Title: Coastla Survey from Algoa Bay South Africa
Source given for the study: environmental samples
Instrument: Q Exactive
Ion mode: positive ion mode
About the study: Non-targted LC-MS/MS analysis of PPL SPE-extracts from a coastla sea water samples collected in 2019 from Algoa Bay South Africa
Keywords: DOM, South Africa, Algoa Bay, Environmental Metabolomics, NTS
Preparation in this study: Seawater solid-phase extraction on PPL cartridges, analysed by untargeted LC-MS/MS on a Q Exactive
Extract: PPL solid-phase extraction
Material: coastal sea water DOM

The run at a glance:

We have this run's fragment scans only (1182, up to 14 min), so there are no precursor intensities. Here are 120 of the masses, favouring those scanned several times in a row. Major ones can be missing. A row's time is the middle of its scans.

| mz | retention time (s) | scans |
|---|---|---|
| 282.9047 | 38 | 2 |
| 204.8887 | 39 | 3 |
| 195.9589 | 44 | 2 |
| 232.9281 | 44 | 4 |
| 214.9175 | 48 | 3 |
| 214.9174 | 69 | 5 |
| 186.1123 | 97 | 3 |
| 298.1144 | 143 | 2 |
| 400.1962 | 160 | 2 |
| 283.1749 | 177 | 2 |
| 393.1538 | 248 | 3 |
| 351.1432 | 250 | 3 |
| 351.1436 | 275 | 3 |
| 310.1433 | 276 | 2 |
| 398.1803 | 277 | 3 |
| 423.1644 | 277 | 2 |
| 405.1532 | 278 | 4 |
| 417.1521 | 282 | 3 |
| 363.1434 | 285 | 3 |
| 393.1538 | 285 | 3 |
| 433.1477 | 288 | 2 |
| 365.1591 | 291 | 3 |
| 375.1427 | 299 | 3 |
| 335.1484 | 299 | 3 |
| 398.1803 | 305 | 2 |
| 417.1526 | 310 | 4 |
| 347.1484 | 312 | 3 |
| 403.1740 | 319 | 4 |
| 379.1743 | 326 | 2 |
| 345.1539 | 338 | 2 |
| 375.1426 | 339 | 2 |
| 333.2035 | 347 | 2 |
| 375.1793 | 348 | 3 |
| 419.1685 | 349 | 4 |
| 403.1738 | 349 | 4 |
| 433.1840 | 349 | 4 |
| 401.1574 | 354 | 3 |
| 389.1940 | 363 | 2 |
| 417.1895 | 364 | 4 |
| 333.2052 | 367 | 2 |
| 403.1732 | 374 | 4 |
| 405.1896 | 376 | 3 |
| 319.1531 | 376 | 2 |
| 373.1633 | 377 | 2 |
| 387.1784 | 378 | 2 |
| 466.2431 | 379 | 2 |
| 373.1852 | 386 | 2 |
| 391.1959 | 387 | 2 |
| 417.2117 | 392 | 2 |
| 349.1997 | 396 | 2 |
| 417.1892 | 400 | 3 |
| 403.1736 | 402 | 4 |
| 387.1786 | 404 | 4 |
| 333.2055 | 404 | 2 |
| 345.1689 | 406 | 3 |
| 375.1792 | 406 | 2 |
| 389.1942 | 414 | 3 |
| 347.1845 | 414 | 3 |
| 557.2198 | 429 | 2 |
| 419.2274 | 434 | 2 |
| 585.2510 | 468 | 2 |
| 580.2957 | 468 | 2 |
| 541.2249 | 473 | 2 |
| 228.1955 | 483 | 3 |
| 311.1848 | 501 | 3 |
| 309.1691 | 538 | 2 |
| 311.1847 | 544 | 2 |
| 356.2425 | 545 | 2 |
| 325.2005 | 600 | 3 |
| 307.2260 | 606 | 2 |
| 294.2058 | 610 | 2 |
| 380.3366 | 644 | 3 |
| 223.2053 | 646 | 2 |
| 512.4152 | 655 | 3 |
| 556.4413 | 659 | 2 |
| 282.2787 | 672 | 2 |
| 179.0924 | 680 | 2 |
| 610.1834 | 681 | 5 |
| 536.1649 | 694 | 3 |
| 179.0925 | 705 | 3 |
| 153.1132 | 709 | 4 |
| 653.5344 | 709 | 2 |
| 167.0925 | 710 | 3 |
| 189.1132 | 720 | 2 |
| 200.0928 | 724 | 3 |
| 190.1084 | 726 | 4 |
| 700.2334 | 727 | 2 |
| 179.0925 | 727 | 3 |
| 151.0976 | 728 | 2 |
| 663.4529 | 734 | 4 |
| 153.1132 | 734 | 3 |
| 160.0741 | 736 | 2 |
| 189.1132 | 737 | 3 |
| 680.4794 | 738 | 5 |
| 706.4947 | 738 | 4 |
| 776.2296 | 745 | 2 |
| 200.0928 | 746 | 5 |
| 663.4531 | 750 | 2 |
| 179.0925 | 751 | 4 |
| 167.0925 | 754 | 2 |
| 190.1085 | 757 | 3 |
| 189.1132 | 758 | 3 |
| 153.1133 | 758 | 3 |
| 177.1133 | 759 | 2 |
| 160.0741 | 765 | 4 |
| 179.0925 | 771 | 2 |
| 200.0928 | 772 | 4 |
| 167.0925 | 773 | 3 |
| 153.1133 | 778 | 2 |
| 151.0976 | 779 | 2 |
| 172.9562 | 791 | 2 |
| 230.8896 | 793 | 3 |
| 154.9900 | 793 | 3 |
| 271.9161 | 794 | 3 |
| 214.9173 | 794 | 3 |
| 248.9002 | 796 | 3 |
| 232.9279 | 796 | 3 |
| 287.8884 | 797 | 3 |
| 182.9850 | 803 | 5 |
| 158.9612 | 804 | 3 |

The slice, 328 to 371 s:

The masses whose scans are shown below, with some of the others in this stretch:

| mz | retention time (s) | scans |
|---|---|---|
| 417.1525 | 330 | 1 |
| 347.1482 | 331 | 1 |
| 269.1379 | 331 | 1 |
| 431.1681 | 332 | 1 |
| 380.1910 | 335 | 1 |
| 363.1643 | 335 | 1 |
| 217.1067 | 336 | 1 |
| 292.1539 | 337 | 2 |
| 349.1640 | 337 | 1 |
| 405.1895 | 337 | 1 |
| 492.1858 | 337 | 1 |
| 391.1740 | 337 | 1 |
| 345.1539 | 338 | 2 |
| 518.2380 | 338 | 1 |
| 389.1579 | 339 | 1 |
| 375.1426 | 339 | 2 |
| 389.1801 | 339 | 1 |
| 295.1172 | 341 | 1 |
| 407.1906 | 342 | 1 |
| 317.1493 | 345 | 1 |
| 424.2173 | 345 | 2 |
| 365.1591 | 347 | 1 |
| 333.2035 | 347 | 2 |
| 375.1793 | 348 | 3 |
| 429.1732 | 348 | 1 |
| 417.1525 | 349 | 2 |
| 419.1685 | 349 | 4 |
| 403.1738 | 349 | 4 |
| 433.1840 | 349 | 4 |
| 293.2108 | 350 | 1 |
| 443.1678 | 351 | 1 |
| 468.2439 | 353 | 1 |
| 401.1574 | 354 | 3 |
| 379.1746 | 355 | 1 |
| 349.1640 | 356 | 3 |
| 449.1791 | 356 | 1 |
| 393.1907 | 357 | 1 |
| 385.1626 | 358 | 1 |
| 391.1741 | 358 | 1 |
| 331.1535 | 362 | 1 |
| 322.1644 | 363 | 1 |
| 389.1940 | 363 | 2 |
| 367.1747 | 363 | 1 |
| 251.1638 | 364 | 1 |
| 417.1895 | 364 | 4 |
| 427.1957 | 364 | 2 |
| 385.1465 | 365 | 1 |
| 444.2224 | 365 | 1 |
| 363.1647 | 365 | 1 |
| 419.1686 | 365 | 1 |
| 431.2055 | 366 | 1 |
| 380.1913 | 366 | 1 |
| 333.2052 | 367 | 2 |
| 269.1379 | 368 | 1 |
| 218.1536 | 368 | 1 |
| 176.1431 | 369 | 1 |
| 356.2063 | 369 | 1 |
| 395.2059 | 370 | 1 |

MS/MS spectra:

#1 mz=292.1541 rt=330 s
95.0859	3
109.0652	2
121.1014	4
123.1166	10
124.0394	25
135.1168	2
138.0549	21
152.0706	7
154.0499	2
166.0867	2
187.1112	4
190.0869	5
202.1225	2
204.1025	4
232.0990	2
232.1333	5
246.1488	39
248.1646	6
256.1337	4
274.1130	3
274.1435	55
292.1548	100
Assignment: C16H22NO4+; most likely C16H21NO4 as [M+H]+. No structure assigned. (p = 0.95)

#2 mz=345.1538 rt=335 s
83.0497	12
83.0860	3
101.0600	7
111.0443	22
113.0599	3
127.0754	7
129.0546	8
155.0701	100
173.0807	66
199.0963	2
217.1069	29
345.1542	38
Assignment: The ion is C16H25O8+. (p = 0.92)

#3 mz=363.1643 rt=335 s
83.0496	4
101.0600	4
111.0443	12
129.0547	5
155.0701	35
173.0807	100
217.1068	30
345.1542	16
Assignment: Neutral losses: H2O to 345.1542, C6H10O4 to 217.1068. [M+H]+ of C16H26O9; best candidate, uncertain: O=C(O)CCCCC(=O)OCCOCCOC(=O)CCCCC(=O)O. (p = 0.56).
Structure candidates for C16H26O9 [M+H]+, most likely first: O=C(O)CCCCC(=O)OCCOCCOC(=O)CCCCC(=O)O 0.56 | not listed 0.44

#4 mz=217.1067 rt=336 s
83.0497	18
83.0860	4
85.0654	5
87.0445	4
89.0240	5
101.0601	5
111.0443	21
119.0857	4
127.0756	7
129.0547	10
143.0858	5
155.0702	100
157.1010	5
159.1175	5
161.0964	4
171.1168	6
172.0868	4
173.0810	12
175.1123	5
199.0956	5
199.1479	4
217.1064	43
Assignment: The ion is C10H17O5+. May be an in-source fragment. (p = 0.90)

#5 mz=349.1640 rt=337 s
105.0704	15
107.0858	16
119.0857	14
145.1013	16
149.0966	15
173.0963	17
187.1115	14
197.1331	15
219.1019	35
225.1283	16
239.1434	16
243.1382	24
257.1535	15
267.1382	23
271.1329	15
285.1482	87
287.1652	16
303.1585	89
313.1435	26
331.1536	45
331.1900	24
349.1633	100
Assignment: C19H25O6+; most likely C19H24O6 as [M+H]+. No structure assigned. (p = 0.86)

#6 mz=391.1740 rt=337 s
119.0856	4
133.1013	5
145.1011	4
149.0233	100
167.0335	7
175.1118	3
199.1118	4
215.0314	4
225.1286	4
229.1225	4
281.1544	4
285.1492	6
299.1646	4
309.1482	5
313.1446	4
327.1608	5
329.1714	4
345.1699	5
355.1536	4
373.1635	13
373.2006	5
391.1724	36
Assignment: C21H27O7+; most likely C21H26O7 as [M+H]+. No structure assigned. (p = 0.73).
Structure candidates for C21H26O7 [M+H]+, most likely first: Salvinorin B, COC(=O)C1CC(O)C(=O)C2C1(C)CCC1C(=O)OC(c3ccoc3)CC12C 0.24 | C=C1CC23CC1(O)CCC2C12C=COC(O1)C(C)(C(=O)OC)C2C3C(=O)OC 0.10 | CCOC(=O)C1CC(O)CC2C1C1CC3(OC(c4ccoc4)CC23C)C(=O)O1 0.06 | not listed 0.60

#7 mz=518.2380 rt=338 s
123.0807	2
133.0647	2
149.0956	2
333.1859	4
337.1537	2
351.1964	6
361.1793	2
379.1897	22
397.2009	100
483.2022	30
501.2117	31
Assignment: C27H36NO9+; most likely C27H32O9 as [M+NH4]+. No structure assigned. (p = 0.98)

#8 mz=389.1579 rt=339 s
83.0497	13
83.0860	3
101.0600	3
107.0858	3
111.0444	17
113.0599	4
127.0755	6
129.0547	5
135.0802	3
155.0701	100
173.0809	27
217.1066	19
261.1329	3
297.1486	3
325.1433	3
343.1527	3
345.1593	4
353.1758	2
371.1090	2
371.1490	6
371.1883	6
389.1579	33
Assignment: The ion is C21H25O7+. (p = 0.93)

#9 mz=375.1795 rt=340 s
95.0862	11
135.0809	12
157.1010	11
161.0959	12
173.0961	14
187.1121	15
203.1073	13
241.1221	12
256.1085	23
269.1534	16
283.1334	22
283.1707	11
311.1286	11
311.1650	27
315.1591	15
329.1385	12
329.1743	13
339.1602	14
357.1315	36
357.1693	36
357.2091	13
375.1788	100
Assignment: The ion is C21H27O6+. (p = 0.99)

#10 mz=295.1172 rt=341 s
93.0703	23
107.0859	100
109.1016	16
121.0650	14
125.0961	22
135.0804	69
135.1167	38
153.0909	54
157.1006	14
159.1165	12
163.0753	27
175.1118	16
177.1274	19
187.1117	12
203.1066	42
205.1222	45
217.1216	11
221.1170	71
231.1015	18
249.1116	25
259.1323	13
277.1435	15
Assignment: C15H19O6+; most likely C15H18O6 as [M+H]+. No structure assigned. (p = 0.83)

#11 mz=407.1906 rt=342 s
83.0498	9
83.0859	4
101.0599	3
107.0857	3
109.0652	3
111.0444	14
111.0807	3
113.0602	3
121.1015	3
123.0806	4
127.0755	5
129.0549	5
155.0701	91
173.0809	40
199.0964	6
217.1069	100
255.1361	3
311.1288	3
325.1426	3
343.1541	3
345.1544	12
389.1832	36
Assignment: C18H31O10+; most likely C18H30O10 as [M+H]+. No structure assigned. (p = 0.95) Likely class: Carboxylic acids and derivatives.

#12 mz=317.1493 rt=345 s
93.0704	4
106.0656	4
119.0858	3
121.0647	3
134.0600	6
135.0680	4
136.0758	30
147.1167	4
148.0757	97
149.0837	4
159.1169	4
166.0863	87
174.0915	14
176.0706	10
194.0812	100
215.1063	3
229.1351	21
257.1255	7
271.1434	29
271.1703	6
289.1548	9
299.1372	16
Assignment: The ion is C17H21N2O4+. (p = 0.99)

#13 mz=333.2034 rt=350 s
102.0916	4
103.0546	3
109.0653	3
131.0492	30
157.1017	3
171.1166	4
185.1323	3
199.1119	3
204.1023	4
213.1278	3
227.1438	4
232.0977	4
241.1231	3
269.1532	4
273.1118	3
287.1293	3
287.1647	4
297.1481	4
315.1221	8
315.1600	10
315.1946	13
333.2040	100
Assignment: Neutral losses: H2O to 315.1946. Ion formula probably C18H30NaO4+. (p = 0.65)

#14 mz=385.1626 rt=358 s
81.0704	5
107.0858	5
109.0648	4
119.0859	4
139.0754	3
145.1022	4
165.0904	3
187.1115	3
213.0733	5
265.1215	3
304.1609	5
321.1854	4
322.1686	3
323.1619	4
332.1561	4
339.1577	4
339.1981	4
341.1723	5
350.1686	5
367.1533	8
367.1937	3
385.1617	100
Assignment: Neutral losses: H2O to 367.1533, CH2O2 to 339.1577. Ion formula probably C20H26NaO6+. (p = 0.81)

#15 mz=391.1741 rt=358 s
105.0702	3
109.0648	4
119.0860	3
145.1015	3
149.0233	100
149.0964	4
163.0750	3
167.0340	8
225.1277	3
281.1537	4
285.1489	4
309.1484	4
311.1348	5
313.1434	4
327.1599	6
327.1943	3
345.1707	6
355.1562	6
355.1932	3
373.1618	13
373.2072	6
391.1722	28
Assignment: C21H27O7+; most likely C21H26O7 as [M+H]+. No structure assigned. (p = 0.80)

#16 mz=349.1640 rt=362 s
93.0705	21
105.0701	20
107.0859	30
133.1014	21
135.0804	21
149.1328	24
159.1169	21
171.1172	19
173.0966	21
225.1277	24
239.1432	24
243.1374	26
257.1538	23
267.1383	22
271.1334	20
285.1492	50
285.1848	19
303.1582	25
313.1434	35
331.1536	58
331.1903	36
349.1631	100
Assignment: The ion is C19H25O6+. (p = 0.99)

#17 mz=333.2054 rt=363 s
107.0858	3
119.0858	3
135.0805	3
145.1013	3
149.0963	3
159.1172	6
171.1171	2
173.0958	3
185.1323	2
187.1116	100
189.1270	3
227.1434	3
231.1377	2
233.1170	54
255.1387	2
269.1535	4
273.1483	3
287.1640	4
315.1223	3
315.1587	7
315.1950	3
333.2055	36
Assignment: The ion is C20H29O4+. (p = 0.99)

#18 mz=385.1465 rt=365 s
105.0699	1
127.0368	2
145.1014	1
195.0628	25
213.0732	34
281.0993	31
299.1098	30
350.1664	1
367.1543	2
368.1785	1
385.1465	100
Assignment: [M+Na]+ of C16H26O9, probably CC(O)CC(=O)OC(C)CC(=O)OC(C)CC(=O)OC(C)CC(=O)O. (p = 0.78). Likely class: Carboxylic acids and derivatives.
Structure candidates for C16H26O9 [M+Na]+, most likely first: CC(O)CC(=O)OC(C)CC(=O)OC(C)CC(=O)OC(C)CC(=O)O 0.78 | not listed 0.22

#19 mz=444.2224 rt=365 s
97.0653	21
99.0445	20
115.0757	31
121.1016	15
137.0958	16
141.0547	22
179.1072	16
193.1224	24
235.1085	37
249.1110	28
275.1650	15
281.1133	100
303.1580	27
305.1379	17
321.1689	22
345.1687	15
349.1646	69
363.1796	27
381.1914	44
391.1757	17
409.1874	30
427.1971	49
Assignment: Neutral losses: NH3 to 427.1971, H2O + NH3 to 409.1874. C21H34NO9+; most likely C21H30O9 as [M+NH4]+. No structure assigned. (p = 0.94)

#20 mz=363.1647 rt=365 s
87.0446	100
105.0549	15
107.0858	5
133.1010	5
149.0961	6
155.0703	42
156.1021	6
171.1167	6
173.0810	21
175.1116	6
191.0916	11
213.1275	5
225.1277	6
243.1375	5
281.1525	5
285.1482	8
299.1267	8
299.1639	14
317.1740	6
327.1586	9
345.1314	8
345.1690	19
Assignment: Appears at about the same time as scan 18, and together they fit one molecule, C16H26O9, as [M+Na]+ there and [M+H]+ here. So this ion is probably C16H27O9+.
Structure candidates for C16H26O9 [M+H]+, most likely first: CC(O)CC(=O)OC(C)CC(=O)OC(C)CC(=O)OC(C)CC(=O)O 0.50 | not listed 0.50

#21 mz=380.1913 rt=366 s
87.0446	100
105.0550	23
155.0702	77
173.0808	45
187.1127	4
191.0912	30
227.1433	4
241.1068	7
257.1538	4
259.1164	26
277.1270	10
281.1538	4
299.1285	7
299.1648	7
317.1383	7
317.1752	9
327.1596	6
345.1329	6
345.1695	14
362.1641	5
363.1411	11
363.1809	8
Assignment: Elutes with scan 18, and together they fit one molecule, C16H26O9, as [M+Na]+ there and [M+NH4]+ here. So this ion is probably C16H30NO9+.

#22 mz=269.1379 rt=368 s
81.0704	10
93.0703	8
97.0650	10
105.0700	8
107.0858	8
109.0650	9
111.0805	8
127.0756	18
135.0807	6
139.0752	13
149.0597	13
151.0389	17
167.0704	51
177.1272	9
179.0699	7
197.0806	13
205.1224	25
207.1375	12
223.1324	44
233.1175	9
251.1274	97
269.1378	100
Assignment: C14H21O5+; most likely C14H20O5 as [M+H]+. No structure assigned. (p = 0.86)

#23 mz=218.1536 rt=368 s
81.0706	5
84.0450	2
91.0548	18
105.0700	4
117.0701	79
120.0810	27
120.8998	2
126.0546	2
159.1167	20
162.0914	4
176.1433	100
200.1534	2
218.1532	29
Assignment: The ion is C14H20NO+. (p = 0.99)

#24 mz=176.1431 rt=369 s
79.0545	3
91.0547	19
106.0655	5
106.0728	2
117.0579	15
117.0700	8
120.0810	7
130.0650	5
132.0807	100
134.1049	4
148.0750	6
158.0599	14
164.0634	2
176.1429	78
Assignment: The ion is C12H18N+. (p = 0.96)

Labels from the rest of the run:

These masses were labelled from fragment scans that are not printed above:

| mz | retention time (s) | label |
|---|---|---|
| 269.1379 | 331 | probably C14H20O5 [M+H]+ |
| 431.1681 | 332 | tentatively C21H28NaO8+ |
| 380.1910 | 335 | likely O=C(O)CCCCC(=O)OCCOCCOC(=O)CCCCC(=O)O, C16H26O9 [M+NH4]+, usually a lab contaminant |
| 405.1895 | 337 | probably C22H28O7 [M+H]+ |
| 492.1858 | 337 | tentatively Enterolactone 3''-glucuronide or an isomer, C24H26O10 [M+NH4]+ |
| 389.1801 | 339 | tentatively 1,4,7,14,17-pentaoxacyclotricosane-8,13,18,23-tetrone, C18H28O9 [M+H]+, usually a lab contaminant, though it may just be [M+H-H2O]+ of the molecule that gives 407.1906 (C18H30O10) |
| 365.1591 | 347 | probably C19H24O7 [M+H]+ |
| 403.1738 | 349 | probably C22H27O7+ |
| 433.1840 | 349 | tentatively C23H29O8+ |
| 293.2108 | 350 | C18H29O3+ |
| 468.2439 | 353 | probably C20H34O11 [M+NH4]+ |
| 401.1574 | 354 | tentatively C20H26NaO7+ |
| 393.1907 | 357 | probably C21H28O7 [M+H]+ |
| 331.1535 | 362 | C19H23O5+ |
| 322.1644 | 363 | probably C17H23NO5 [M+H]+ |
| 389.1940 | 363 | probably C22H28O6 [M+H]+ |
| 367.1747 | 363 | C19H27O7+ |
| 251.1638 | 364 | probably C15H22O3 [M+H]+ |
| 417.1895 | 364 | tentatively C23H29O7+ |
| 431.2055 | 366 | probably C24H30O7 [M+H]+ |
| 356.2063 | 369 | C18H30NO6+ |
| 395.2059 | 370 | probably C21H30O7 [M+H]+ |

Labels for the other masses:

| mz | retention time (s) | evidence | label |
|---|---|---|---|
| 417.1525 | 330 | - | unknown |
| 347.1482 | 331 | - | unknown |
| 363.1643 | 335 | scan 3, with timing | probably [M+H]+ of the molecule that gives 380.1910 (likely O=C(O)CCCCC(=O)OCCOCCOC(=O)CCCCC(=O)O), usually a lab contaminant |
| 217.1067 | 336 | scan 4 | C10H17O5+ |
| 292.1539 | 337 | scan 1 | probably C16H21NO4 [M+H]+ |
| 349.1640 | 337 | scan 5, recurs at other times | probably C19H24O6 [M+H]+ (perhaps background, or a peak's tail) |
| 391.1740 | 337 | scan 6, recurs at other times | probably C21H26O7 [M+H]+ (perhaps background, or a peak's tail) |
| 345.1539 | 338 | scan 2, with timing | probably [M+H-H2O]+ of the molecule that gives 380.1910 (likely O=C(O)CCCCC(=O)OCCOCCOC(=O)CCCCC(=O)O), usually a lab contaminant |
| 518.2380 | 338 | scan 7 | probably C27H32O9 [M+NH4]+ |
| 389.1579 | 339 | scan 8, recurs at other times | C21H25O7+ (perhaps background, or a peak's tail) |
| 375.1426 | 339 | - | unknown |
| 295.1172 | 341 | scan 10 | probably C15H18O6 [M+H]+ |
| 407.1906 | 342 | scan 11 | probably C18H30O10 [M+H]+ |
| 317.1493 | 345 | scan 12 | C17H21N2O4+ |
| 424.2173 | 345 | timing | probably [M+NH4]+ of the molecule that gives 407.1906 (C18H30O10) |
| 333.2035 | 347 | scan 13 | tentatively C18H30NaO4+ |
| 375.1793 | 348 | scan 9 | C21H27O6+ |
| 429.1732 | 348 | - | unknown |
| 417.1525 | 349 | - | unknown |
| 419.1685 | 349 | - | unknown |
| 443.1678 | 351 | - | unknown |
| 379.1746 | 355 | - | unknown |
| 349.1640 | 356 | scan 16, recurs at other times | C19H25O6+ (perhaps background, or a peak's tail) |
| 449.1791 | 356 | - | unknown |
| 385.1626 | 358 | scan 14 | tentatively C20H26NaO6+ |
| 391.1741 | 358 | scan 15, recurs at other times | probably C21H26O7 [M+H]+ (perhaps background, or a peak's tail) |
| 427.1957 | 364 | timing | probably [M+H]+ of the molecule that gives 444.2224 (C21H30O9) |
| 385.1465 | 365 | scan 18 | likely CC(O)CC(=O)OC(C)CC(=O)OC(C)CC(=O)OC(C)CC(=O)O, C16H26O9 [M+Na]+ |
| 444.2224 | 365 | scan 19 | probably C21H30O9 [M+NH4]+ |
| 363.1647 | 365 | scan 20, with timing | probably [M+H]+ of the molecule that gives 385.1465 (C16H26O9) |
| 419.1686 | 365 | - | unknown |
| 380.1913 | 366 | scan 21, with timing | probably [M+NH4]+ of the molecule that gives 385.1465 (C16H26O9) |
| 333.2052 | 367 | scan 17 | C20H29O4+ |
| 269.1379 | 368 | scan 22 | probably C14H20O5 [M+H]+ |
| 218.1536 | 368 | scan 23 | C14H20NO+ |
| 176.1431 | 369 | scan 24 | C12H18N+ |

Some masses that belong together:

- At 335 s, 3 masses probably come from one molecule, likely O=C(O)CCCCC(=O)OCCOCCOC(=O)CCCCC(=O)O (C16H26O9), usually a lab contaminant: 380.1910 [M+NH4]+, 363.1643 [M+H]+ and 345.1539 [M+H-H2O]+.
- At 342 s, 2 masses probably come from one molecule, C18H30O10: 407.1906 [M+H]+ and 424.2173 [M+NH4]+.
- At 365 s, 3 masses probably come from one molecule, likely CC(O)CC(=O)OC(C)CC(=O)OC(C)CC(=O)OC(C)CC(=O)O (C16H26O9): 385.1465 [M+Na]+, 363.1647 [M+H]+ and 380.1913 [M+NH4]+.
- At 365 s, 2 masses probably come from one molecule, C21H30O9: 444.2224 [M+NH4]+ and 427.1957 [M+H]+.